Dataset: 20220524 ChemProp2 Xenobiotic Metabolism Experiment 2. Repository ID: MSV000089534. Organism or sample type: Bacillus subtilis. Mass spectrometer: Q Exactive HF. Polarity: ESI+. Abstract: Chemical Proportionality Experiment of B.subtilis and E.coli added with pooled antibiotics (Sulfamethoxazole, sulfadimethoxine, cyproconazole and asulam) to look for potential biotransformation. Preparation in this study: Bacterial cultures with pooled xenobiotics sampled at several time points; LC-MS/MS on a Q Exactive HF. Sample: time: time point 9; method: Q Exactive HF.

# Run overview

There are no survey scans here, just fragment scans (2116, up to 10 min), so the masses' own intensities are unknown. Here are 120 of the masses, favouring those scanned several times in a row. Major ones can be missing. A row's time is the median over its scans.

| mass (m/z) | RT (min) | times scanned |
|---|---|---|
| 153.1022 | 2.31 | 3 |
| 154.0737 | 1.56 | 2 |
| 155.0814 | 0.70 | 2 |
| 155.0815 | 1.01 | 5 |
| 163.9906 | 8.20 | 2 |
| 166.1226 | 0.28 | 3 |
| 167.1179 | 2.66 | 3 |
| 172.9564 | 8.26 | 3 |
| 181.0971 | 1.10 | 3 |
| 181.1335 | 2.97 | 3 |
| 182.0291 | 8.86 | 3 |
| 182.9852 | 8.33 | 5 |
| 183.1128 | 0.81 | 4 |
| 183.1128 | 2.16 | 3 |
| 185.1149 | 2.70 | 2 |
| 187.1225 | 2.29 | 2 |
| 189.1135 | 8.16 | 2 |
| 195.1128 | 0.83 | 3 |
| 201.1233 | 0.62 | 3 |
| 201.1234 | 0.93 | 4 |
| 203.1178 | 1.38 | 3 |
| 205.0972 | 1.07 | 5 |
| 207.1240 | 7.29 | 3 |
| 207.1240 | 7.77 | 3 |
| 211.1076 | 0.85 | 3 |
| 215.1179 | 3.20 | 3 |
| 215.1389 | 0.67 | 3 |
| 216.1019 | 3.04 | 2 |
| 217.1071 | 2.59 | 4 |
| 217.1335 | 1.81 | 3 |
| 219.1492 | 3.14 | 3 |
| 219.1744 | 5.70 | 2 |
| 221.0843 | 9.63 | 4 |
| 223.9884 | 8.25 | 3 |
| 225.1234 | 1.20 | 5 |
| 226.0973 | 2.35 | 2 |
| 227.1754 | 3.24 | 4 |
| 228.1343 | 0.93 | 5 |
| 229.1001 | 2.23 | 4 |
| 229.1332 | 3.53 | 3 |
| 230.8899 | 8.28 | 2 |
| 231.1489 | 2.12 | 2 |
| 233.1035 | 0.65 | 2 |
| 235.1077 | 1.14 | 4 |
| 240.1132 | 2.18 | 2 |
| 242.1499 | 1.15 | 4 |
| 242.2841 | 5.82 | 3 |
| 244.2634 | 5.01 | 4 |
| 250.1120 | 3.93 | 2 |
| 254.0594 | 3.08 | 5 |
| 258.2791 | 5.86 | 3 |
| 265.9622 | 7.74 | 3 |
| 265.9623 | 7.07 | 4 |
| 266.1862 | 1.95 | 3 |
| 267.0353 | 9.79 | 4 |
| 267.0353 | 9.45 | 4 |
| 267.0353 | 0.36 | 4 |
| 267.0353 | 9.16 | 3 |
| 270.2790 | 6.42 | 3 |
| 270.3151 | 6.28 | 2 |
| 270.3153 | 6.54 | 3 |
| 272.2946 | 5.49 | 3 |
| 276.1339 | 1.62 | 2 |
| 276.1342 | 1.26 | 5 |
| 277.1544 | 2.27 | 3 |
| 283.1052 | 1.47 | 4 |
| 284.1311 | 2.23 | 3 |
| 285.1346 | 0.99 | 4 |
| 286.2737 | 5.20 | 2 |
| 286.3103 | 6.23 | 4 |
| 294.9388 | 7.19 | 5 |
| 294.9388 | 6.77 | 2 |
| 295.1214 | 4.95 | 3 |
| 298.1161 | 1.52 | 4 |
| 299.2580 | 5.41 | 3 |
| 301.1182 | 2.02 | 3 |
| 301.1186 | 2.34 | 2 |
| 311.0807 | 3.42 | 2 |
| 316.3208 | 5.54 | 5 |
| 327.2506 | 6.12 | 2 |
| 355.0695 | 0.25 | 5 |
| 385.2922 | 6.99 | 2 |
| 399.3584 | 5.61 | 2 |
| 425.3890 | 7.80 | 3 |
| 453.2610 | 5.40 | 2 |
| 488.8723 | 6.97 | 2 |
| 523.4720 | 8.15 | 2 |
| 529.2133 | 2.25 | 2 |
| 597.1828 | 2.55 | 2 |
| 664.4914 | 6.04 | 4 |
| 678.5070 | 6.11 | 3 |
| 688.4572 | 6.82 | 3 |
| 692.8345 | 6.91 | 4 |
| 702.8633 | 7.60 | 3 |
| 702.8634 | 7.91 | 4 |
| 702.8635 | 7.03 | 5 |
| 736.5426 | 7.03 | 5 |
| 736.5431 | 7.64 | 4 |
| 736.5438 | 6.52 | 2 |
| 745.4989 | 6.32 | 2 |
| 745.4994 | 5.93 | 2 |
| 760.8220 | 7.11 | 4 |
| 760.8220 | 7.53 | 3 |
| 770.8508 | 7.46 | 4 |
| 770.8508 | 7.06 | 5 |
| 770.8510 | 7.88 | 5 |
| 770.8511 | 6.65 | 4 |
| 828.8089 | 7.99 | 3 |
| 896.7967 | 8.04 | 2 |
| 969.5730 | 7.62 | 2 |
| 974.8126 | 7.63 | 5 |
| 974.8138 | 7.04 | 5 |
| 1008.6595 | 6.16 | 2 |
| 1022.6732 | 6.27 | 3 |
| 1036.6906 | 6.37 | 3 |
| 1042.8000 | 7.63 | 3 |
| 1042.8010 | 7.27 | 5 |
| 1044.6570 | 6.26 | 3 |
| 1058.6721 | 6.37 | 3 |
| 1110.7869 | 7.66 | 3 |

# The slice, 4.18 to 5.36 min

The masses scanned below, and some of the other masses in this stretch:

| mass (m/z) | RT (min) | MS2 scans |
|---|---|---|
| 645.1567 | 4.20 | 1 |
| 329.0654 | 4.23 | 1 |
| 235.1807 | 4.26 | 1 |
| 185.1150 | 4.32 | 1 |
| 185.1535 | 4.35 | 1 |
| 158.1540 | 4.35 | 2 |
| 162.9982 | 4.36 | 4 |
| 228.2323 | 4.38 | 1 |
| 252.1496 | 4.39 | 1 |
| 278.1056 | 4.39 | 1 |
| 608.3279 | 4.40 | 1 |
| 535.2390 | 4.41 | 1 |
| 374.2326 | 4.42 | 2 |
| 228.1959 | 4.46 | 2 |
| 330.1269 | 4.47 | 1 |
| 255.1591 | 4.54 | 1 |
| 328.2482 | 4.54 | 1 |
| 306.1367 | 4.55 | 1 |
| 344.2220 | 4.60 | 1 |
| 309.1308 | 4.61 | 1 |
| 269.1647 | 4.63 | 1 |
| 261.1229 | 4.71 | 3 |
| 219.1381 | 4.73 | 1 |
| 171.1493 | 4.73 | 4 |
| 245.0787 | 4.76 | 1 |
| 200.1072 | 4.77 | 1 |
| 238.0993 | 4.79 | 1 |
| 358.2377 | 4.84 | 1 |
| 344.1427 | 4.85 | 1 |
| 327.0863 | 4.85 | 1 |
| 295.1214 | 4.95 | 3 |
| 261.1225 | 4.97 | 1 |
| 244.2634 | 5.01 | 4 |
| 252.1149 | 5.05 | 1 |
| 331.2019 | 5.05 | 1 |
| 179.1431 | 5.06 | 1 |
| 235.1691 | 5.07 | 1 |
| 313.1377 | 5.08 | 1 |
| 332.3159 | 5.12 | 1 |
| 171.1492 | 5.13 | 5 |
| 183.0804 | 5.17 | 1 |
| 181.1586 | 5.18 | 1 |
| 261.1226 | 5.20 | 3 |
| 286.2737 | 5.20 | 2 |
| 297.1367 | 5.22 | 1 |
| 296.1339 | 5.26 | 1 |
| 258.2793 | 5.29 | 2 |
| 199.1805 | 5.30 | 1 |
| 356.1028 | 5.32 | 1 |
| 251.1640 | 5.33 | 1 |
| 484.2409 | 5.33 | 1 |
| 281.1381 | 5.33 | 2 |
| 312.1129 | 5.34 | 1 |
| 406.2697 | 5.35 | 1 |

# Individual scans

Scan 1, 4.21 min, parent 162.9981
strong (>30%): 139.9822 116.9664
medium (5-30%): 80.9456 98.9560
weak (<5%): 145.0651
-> Reads as inorganic or metal-containing ion.

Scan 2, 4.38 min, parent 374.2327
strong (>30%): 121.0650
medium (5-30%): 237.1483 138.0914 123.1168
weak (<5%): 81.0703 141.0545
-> Composition C22H32NO4+; not identified further.
Assigned peaks:
  121.0650: C8H9O+
  123.1168: C9H15+
  138.0914: C8H12NO+
  237.1483: C14H21O3+

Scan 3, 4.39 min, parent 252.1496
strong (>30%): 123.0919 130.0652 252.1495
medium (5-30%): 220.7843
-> Likely formula C16H17N3 ([M+H]+, ion C16H18N3+). Class: Indoles and derivatives.
Assigned peaks:
  123.0919: C7H11N2+
  130.0652: C9H8N+
  252.1495: precursor

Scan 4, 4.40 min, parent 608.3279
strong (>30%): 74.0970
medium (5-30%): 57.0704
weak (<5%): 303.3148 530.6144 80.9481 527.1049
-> Low-mass fragments fit 74.0970 C4H12N+, 57.0704 C4H9+. Tentative formulas, best first: C28H50NO13+, score 0.39. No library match.

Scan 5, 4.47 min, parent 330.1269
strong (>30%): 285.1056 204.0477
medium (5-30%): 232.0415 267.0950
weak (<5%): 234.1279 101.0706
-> Ion formula probably C17H20N3O2S+.
Assigned peaks:
  101.0706: C4H9N2O+
  204.0477: C11H10NOS+
  234.1279: C17H16N+ (H4N2O2S lost)
  267.0950: C16H15N2S+ (CH5NO2 lost)
  285.1056: C16H17N2OS+ (CH3NO lost)
Possible structures for C17H19N3O2S [M+H]+ (probability):
  CC(C)C(NC(=O)c1cccc(Sc2ccccc2)n1)C(N)=O (in silico): 0.13
  not listed: 0.87

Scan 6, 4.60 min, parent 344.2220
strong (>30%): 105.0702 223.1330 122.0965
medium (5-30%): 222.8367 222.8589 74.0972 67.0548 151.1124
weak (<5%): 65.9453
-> Likely formula C21H29NO3 ([M+H]+, ion C21H30NO3+).
Assigned peaks:
  67.0548: C5H7+
  74.0972: C4H12N+
  105.0702: C8H9+
  122.0965: C8H12N+
  151.1124: C10H15O+
  223.1330: C13H19O3+

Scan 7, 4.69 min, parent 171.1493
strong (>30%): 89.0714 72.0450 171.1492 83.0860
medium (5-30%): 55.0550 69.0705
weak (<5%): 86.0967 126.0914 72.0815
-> Likely formula C9H18N2O ([M+H]+, ion C9H19N2O+).
Assigned peaks:
  55.0550: C4H7+
  69.0705: C5H9+
  72.0450: C3H6NO+ (C6H13N lost)
  83.0860: C6H11+ (C3H8N2O lost)
  86.0967: C5H12N+ (C4H7NO lost)
  89.0714: C3H9N2O+ (C6H10 lost)
  171.1492: precursor
Possible structures for C9H18N2O [M+H]+ (probability):
  3-Cyclohexyl-1,1-dimethylurea, CN(C)C(=O)NC1CCCCC1: 0.38
  not listed: 0.62

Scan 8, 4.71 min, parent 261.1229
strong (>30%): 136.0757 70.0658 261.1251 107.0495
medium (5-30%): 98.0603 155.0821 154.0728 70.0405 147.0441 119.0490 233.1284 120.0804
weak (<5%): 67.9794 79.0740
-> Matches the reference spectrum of cyclo(tyrosyl-prolyl). Formula C14H16N2O3, ion [M+H]+, structure O=C1C(Cc2ccc(O)cc2)N=C(O)C2CCCN12. (Organic acids and derivatives / Carboxylic acids and derivatives).
Assigned peaks:
  70.0658: C4H8N+ pyrrolinium (proline/pyrrolidine immonium)
  98.0603: C5H8NO+
  107.0495: C7H7O+ hydroxybenzyl
  119.0490: C8H7O+
  136.0757: C8H10NO+ tyrosine immonium
  147.0441: C9H7O2+
  155.0821: C7H11N2O2+
  233.1284: C13H17N2O2+ (CO lost)
  261.1251: precursor

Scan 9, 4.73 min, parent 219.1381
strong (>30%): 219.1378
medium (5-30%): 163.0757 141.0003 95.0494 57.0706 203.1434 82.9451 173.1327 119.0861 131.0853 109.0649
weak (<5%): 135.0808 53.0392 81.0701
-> Composition C14H19O2+; not identified further.
Assigned peaks:
  53.0392: C4H5+
  57.0706: C4H9+
  81.0701: C6H9+
  95.0494: C6H7O+
  109.0649: C7H9O+
  119.0861: C9H11+
  131.0853: C10H11+ (C4H8O2 lost)
  135.0808: C9H11O+ (C5H8O lost)
  163.0757: C10H11O2+ (C4H8 lost)
  173.1327: C13H17+ (CH2O2 lost)
  219.1378: precursor

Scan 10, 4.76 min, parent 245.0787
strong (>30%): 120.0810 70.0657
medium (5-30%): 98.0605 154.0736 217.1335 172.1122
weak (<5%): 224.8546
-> Low-mass fragments fit 98.0605 C5H8NO+. No confident formula. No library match.

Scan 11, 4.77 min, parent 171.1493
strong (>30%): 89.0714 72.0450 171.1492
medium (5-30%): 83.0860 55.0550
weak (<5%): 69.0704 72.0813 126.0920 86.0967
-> Likely formula C9H18N2O ([M+H]+, ion C9H19N2O+).
Assigned peaks:
  55.0550: C4H7+
  69.0704: C5H9+
  72.0450: C3H6NO+ (C6H13N lost)
  72.0813: C4H10N+ (C5H9NO lost)
  83.0860: C6H11+ (C3H8N2O lost)
  89.0714: C3H9N2O+ (C6H10 lost)
  171.1492: precursor
Possible structures for C9H18N2O [M+H]+ (probability):
  3-Cyclohexyl-1,1-dimethylurea, CN(C)C(=O)NC1CCCCC1: 0.38
  not listed: 0.62

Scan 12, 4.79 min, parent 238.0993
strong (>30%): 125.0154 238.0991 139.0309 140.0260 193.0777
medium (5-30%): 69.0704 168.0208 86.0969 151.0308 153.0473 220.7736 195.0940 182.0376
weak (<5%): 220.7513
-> Composition C13H17ClNO+; not identified further.
Assigned peaks:
  69.0704: C5H9+
  86.0969: C5H12N+
  125.0154: C7H6Cl+
  139.0309: C8H8Cl+ (C5H9NO lost)
  140.0260: C7H7ClN+ (C6H10O lost)
  151.0308: C9H8Cl+ (C4H9NO lost)
  153.0473: C9H10Cl+ (C4H7NO lost)
  168.0208: C8H7ClNO+ (C5H10 lost)
  182.0376: C9H9ClNO+ (C4H8 lost)
  193.0777: C12H14Cl+ (CH3NO lost)
  195.0940: C12H16Cl+ (HNCO lost)
  238.0991: precursor

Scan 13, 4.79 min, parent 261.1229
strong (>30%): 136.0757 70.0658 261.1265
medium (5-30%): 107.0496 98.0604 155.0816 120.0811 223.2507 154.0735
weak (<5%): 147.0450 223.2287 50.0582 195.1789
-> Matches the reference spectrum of cyclo(tyrosyl-prolyl). Formula C14H16N2O3, ion [M+H]+, structure C12CCCN1C(=O)C(Cc1ccc(O)cc1)N=C2O. Class: Organic acids and derivatives > Carboxylic acids and derivatives.
Assigned peaks:
  70.0658: C4H8N+ pyrrolinium (proline/pyrrolidine immonium)
  98.0604: C5H8NO+
  107.0496: C7H7O+ hydroxybenzyl
  136.0757: C8H10NO+ tyrosine immonium
  147.0450: C9H7O2+
  155.0816: C7H11N2O2+
  261.1265: precursor

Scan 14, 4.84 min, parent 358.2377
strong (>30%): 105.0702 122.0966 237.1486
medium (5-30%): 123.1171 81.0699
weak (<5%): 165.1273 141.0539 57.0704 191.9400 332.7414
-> Composition C22H32NO3+; not identified further.
Assigned peaks:
  81.0699: C6H9+
  105.0702: C8H9+
  122.0966: C8H12N+
  123.1171: C9H15+
  141.0539: C7H9O3+
  165.1273: C11H17O+
  237.1486: C14H21O3+

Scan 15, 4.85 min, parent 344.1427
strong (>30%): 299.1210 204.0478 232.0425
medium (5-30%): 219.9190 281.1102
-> Ion formula probably C18H22N3O2S+.
Assigned peaks:
  204.0478: C11H10NOS+
  232.0425: C12H10NO2S+
  281.1102: C17H17N2S+ (CH5NO2 lost)
  299.1210: C17H19N2OS+ (CH3NO lost)

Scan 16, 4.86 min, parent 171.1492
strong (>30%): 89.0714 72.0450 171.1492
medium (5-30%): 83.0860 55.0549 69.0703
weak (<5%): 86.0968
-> Likely formula C9H18N2O ([M+H]+, ion C9H19N2O+).
Assigned peaks:
  55.0549: C4H7+
  69.0703: C5H9+
  72.0450: C3H6NO+ (C6H13N lost)
  83.0860: C6H11+ (C3H8N2O lost)
  86.0968: C5H12N+ (C4H7NO lost)
  89.0714: C3H9N2O+ (C6H10 lost)
  171.1492: precursor
Possible structures for C9H18N2O [M+H]+ (probability):
  3-Cyclohexyl-1,1-dimethylurea, CN(C)C(=O)NC1CCCCC1: 0.28
  not listed: 0.72

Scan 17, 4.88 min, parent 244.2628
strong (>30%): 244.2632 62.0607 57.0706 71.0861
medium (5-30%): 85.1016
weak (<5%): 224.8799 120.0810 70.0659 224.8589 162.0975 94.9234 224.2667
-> Likely formula C15H33NO ([M+H]+, ion C15H34NO+).
Assigned peaks:
  57.0706: C4H9+
  62.0607: C2H8NO+
  70.0659: C4H8N+
  71.0861: C5H11+
  85.1016: C6H13+
  244.2632: precursor
Possible structures for C15H33NO [M+H]+ (probability):
  2-(tridecan-2-ylamino)ethanol, CCCCCCCCCCCC(C)NCCO: 0.16
  not listed: 0.84

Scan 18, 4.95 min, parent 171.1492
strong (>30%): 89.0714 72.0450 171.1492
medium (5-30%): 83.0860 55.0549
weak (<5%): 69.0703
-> Likely formula C9H18N2O ([M+H]+, ion C9H19N2O+).
Assigned peaks:
  55.0549: C4H7+
  72.0450: C3H6NO+ (C6H13N lost)
  83.0860: C6H11+ (C3H8N2O lost)
  89.0714: C3H9N2O+ (C6H10 lost)
  171.1492: precursor
Possible structures for C9H18N2O [M+H]+ (probability):
  3-Cyclohexyl-1,1-dimethylurea, CN(C)C(=O)NC1CCCCC1: 0.28
  not listed: 0.72

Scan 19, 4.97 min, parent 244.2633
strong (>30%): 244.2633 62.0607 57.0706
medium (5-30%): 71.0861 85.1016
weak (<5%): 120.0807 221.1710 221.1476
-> Likely formula C15H33NO ([M+H]+, ion C15H34NO+).
Assigned peaks:
  57.0706: C4H9+
  62.0607: C2H8NO+
  71.0861: C5H11+
  85.1016: C6H13+
  244.2633: precursor
Possible structures for C15H33NO [M+H]+ (probability):
  2-(tridecan-2-ylamino)ethanol, CCCCCCCCCCCC(C)NCCO: 0.16
  not listed: 0.84

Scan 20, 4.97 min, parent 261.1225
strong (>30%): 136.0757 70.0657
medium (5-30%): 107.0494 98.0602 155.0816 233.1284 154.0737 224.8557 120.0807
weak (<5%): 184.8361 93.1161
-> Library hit: cyclo(tyrosyl-prolyl); C14H16N2O3; [M+H]+; O=C1C(Cc2ccc(O)cc2)N=C(O)C2CCCN12. Compound class: Organic acids and derivatives > Carboxylic acids and derivatives.
Assigned peaks:
  70.0657: C4H8N+ pyrrolinium (proline/pyrrolidine immonium)
  98.0602: C5H8NO+
  107.0494: C7H7O+ hydroxybenzyl
  136.0757: C8H10NO+ tyrosine immonium
  155.0816: C7H11N2O2+
  233.1284: C13H17N2O2+ (CO lost)

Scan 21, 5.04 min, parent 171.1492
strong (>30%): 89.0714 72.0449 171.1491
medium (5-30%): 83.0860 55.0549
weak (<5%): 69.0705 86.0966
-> Likely formula C9H18N2O ([M+H]+, ion C9H19N2O+).
Assigned peaks:
  55.0549: C4H7+
  69.0705: C5H9+
  72.0449: C3H6NO+ (C6H13N lost)
  83.0860: C6H11+ (C3H8N2O lost)
  89.0714: C3H9N2O+ (C6H10 lost)
  171.1491: precursor
Possible structures for C9H18N2O [M+H]+ (probability):
  3-Cyclohexyl-1,1-dimethylurea, CN(C)C(=O)NC1CCCCC1: 0.38
  not listed: 0.62

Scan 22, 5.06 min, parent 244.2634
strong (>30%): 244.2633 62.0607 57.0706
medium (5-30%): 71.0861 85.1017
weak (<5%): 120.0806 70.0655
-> Likely formula C15H33NO ([M+H]+, ion C15H34NO+).
Assigned peaks:
  57.0706: C4H9+
  62.0607: C2H8NO+
  71.0861: C5H11+
  85.1017: C6H13+
  244.2633: precursor
Possible structures for C15H33NO [M+H]+ (probability):
  2-(tridecan-2-ylamino)ethanol, CCCCCCCCCCCC(C)NCCO: 0.16
  not listed: 0.84

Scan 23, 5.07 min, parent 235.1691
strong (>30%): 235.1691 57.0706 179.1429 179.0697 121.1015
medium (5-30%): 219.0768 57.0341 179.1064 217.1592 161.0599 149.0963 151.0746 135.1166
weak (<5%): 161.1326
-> Likely formula C15H22O2 ([M+H]+, ion C15H23O2+).
Assigned peaks:
  57.0341: C3H5O+
  57.0706: C4H9+
  121.1015: C9H13+
  135.1166: C10H15+
  149.0963: C10H13O+ (C5H10O lost)
  151.0746: C9H11O2+ (C6H12 lost)
  161.1326: C12H17+ (C3H6O2 lost)
  179.1064: C11H15O2+ (C4H8 lost)
  179.1429: C12H19O+ (C3H4O lost)
  217.1592: C15H21O+ (H2O lost)
  235.1691: precursor

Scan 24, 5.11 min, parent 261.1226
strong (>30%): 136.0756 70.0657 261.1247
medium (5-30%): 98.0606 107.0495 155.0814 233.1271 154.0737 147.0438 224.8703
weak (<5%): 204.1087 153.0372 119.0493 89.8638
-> cyclo(tyrosyl-prolyl), C14H16N2O3, [M+H]+, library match (level 2). SMILES O=C1C(Cc2ccc(O)cc2)N=C(O)C2CCCN12. (Organic acids and derivatives > Carboxylic acids and derivatives).
Assigned peaks:
  70.0657: C4H8N+ pyrrolinium (proline/pyrrolidine immonium)
  98.0606: C5H8NO+
  107.0495: C7H7O+ hydroxybenzyl
  119.0493: C8H7O+
  136.0756: C8H10NO+ tyrosine immonium
  147.0438: C9H7O2+
  155.0814: C7H11N2O2+
  261.1247: precursor

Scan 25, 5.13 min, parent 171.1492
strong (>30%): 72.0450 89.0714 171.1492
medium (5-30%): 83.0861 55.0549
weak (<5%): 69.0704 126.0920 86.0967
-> Likely formula C9H18N2O ([M+H]+, ion C9H19N2O+).
Assigned peaks:
  55.0549: C4H7+
  69.0704: C5H9+
  72.0450: C3H6NO+ (C6H13N lost)
  83.0861: C6H11+ (C3H8N2O lost)
  89.0714: C3H9N2O+ (C6H10 lost)
  171.1492: precursor
Possible structures for C9H18N2O [M+H]+ (probability):
  3-Cyclohexyl-1,1-dimethylurea, CN(C)C(=O)NC1CCCCC1: 0.28
  not listed: 0.72

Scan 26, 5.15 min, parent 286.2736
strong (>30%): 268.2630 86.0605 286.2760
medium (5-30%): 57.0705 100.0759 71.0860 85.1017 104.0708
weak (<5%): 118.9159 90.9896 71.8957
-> Likely formula C17H35NO2 ([M+H]+, ion C17H36NO2+).
Assigned peaks:
  57.0705: C4H9+
  71.0860: C5H11+
  85.1017: C6H13+
  86.0605: C4H8NO+
  100.0759: C5H10NO+
  104.0708: C4H10NO2+
  268.2630: C17H34NO+ (H2O lost)
  286.2760: precursor

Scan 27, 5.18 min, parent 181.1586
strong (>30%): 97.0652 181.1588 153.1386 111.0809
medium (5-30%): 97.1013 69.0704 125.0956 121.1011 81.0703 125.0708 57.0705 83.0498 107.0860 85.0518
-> Composition C12H21O+; not identified further. Class: Organooxygen compounds.
Assigned peaks:
  57.0705: C4H9+
  69.0704: C5H9+
  81.0703: C6H9+
  83.0498: C5H7O+ (C7H14 lost)
  97.0652: C6H9O+ (C6H12 lost)
  97.1013: C7H13+ (C5H8O lost)
  107.0860: C8H11+ (C4H10O lost)
  111.0809: C7H11O+ (C5H10 lost)
  121.1011: C9H13+ (C3H8O lost)
  125.0956: C8H13O+ (C4H8 lost)
  181.1588: precursor

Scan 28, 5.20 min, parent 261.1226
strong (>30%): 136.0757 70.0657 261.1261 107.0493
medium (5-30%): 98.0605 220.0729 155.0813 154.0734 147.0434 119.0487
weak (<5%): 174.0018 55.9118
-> [M+H]+ of cyclo(tyrosyl-prolyl) (C14H16N2O3); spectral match. c1(O)ccc(CC2N=C(O)C3CCCN3C2=O)cc1. Class: Organic acids and derivatives / Carboxylic acids and derivatives.
Assigned peaks:
  70.0657: C4H8N+ pyrrolinium (proline/pyrrolidine immonium)
  98.0605: C5H8NO+
  107.0493: C7H7O+ hydroxybenzyl
  119.0487: C8H7O+
  136.0757: C8H10NO+ tyrosine immonium
  147.0434: C9H7O2+
  154.0734: C7H10N2O2+•
  155.0813: C7H11N2O2+
  261.1261: precursor

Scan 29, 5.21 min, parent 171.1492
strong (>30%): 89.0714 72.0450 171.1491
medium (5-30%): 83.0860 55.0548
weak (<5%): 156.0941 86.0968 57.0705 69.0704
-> Likely formula C9H18N2O ([M+H]+, ion C9H19N2O+).
Assigned peaks:
  55.0548: C4H7+
  72.0450: C3H6NO+ (C6H13N lost)
  83.0860: C6H11+ (C3H8N2O lost)
  89.0714: C3H9N2O+ (C6H10 lost)
  171.1491: precursor
Possible structures for C9H18N2O [M+H]+ (probability):
  3-Cyclohexyl-1,1-dimethylurea, CN(C)C(=O)NC1CCCCC1: 0.38
  not listed: 0.62

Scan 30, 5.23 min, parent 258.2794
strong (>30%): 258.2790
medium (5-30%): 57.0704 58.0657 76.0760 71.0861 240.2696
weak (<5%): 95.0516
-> Likely formula C16H35NO ([M+H]+, ion C16H36NO+).
Assigned peaks:
  57.0704: C4H9+
  58.0657: C3H8N+
  71.0861: C5H11+
  76.0760: C3H10NO+
  240.2696: C16H34N+ (H2O lost)
  258.2790: precursor

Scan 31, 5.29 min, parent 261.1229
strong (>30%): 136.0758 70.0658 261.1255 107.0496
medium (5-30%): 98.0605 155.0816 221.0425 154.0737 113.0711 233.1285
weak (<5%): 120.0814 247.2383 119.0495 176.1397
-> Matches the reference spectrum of cyclo(tyrosyl-prolyl). Formula C14H16N2O3, ion [M+H]+, structure O=C1C(Cc2ccc(O)cc2)N=C(O)C2CCCN12. Compound class: Carboxylic acids and derivatives.
Assigned peaks:
  70.0658: C4H8N+ pyrrolinium (proline/pyrrolidine immonium)
  98.0605: C5H8NO+
  107.0496: C7H7O+ hydroxybenzyl
  113.0711: C5H9N2O+
  119.0495: C8H7O+
  136.0758: C8H10NO+ tyrosine immonium
  154.0737: C7H10N2O2+•
  155.0816: C7H11N2O2+
  233.1285: C13H17N2O2+ (CO lost)
  261.1255: precursor

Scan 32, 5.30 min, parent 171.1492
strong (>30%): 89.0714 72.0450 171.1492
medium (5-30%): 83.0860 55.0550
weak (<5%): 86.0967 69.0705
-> Likely formula C9H18N2O ([M+H]+, ion C9H19N2O+).
Assigned peaks:
  55.0550: C4H7+
  72.0450: C3H6NO+ (C6H13N lost)
  83.0860: C6H11+ (C3H8N2O lost)
  89.0714: C3H9N2O+ (C6H10 lost)
  171.1492: precursor
Possible structures for C9H18N2O [M+H]+ (probability):
  3-Cyclohexyl-1,1-dimethylurea, CN(C)C(=O)NC1CCCCC1: 0.38
  not listed: 0.62

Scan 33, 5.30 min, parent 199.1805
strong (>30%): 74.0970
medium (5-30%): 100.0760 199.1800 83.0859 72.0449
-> Likely formula C11H22N2O ([M+H]+, ion C11H23N2O+). Class: Organic carbonic acids and derivatives.
Assigned peaks:
  72.0449: C3H6NO+
  74.0970: C4H12N+
  83.0859: C6H11+
  100.0760: C5H10NO+ (C6H13N lost)
  199.1800: precursor
Possible structures for C11H22N2O [M+H]+ (probability):
  3-cyclohexyl-1,1-diethylurea, CCN(CC)C(=O)NC1CCCCC1: 0.20
  not listed: 0.80

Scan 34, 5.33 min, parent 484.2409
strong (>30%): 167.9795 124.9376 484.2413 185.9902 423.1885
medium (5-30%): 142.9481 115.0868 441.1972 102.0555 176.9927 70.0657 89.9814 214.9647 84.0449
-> Low-mass fragments fit 115.0868 C5H11N2O+, 102.0555 C4H8NO2+, 84.0449 C4H6NO+, 70.0657 C4H8N+. No confident formula. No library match.

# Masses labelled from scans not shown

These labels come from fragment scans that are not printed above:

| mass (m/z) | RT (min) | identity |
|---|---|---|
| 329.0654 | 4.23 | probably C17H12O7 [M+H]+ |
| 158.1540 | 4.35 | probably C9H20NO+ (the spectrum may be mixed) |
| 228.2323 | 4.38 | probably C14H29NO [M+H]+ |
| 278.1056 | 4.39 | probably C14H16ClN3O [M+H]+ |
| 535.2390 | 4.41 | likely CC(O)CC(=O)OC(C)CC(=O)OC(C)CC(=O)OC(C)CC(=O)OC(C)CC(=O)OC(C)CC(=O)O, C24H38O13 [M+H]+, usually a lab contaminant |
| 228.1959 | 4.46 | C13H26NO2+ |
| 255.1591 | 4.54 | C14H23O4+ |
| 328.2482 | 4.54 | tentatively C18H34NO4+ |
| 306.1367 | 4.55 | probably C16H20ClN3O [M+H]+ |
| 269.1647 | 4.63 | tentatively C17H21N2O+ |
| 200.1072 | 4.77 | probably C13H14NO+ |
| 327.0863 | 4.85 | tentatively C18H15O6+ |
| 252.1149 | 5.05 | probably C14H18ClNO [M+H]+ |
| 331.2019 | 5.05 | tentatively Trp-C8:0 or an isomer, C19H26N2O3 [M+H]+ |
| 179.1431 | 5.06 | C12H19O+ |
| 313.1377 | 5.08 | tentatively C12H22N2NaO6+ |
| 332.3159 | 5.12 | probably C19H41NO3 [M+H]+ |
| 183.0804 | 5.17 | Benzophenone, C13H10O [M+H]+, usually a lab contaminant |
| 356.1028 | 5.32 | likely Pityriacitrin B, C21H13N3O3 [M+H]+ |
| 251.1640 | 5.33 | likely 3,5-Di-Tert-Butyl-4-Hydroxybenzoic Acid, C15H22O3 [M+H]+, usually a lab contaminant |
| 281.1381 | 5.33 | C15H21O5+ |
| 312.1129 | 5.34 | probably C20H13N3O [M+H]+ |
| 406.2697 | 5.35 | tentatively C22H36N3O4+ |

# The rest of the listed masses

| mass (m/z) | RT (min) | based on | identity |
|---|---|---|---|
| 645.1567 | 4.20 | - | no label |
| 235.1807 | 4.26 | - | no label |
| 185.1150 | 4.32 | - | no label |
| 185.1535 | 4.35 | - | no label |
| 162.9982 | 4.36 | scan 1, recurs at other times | probably an inorganic or metal-containing ion (perhaps background, or a peak's tail) |
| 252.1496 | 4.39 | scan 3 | probably C16H17N3 [M+H]+ |
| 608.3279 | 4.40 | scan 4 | no label |
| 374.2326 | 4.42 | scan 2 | C22H32NO4+ |
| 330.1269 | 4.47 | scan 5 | tentatively C17H20N3O2S+ |
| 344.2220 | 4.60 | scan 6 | probably C21H29NO3 [M+H]+ |
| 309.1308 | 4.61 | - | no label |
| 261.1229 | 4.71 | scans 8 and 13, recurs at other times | putatively cyclo(tyrosyl-prolyl), C14H16N2O3 [M+H]+ (perhaps background, or a peak's tail) |
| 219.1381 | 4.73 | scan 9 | C14H19O2+ |
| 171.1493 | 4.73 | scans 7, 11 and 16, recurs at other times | probably C9H18N2O [M+H]+ (perhaps background, or a peak's tail) |
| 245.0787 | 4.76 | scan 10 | no label |
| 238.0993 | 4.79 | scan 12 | C13H17ClNO+ |
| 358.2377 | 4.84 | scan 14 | C22H32NO3+ |
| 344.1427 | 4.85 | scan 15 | tentatively C18H22N3O2S+ |
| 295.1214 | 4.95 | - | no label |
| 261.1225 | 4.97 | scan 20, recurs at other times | putatively cyclo(tyrosyl-prolyl), C14H16N2O3 [M+H]+ (perhaps background, or a peak's tail) |
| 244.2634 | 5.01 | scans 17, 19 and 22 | probably C15H33NO [M+H]+ |
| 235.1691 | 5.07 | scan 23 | probably C15H22O2 [M+H]+ |
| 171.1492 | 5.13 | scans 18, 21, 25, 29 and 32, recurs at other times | probably C9H18N2O [M+H]+ (perhaps background, or a peak's tail) |
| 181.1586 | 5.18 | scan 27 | C12H21O+ |
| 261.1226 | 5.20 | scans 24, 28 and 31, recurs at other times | putatively cyclo(tyrosyl-prolyl), C14H16N2O3 [M+H]+ (perhaps background, or a peak's tail) |
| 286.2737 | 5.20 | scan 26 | probably C17H35NO2 [M+H]+ |
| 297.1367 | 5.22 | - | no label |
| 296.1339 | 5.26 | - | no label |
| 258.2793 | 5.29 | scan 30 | probably C16H35NO [M+H]+ |
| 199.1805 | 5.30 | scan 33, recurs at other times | probably C11H22N2O [M+H]+ (perhaps background, or a peak's tail) |
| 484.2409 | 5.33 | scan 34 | no label |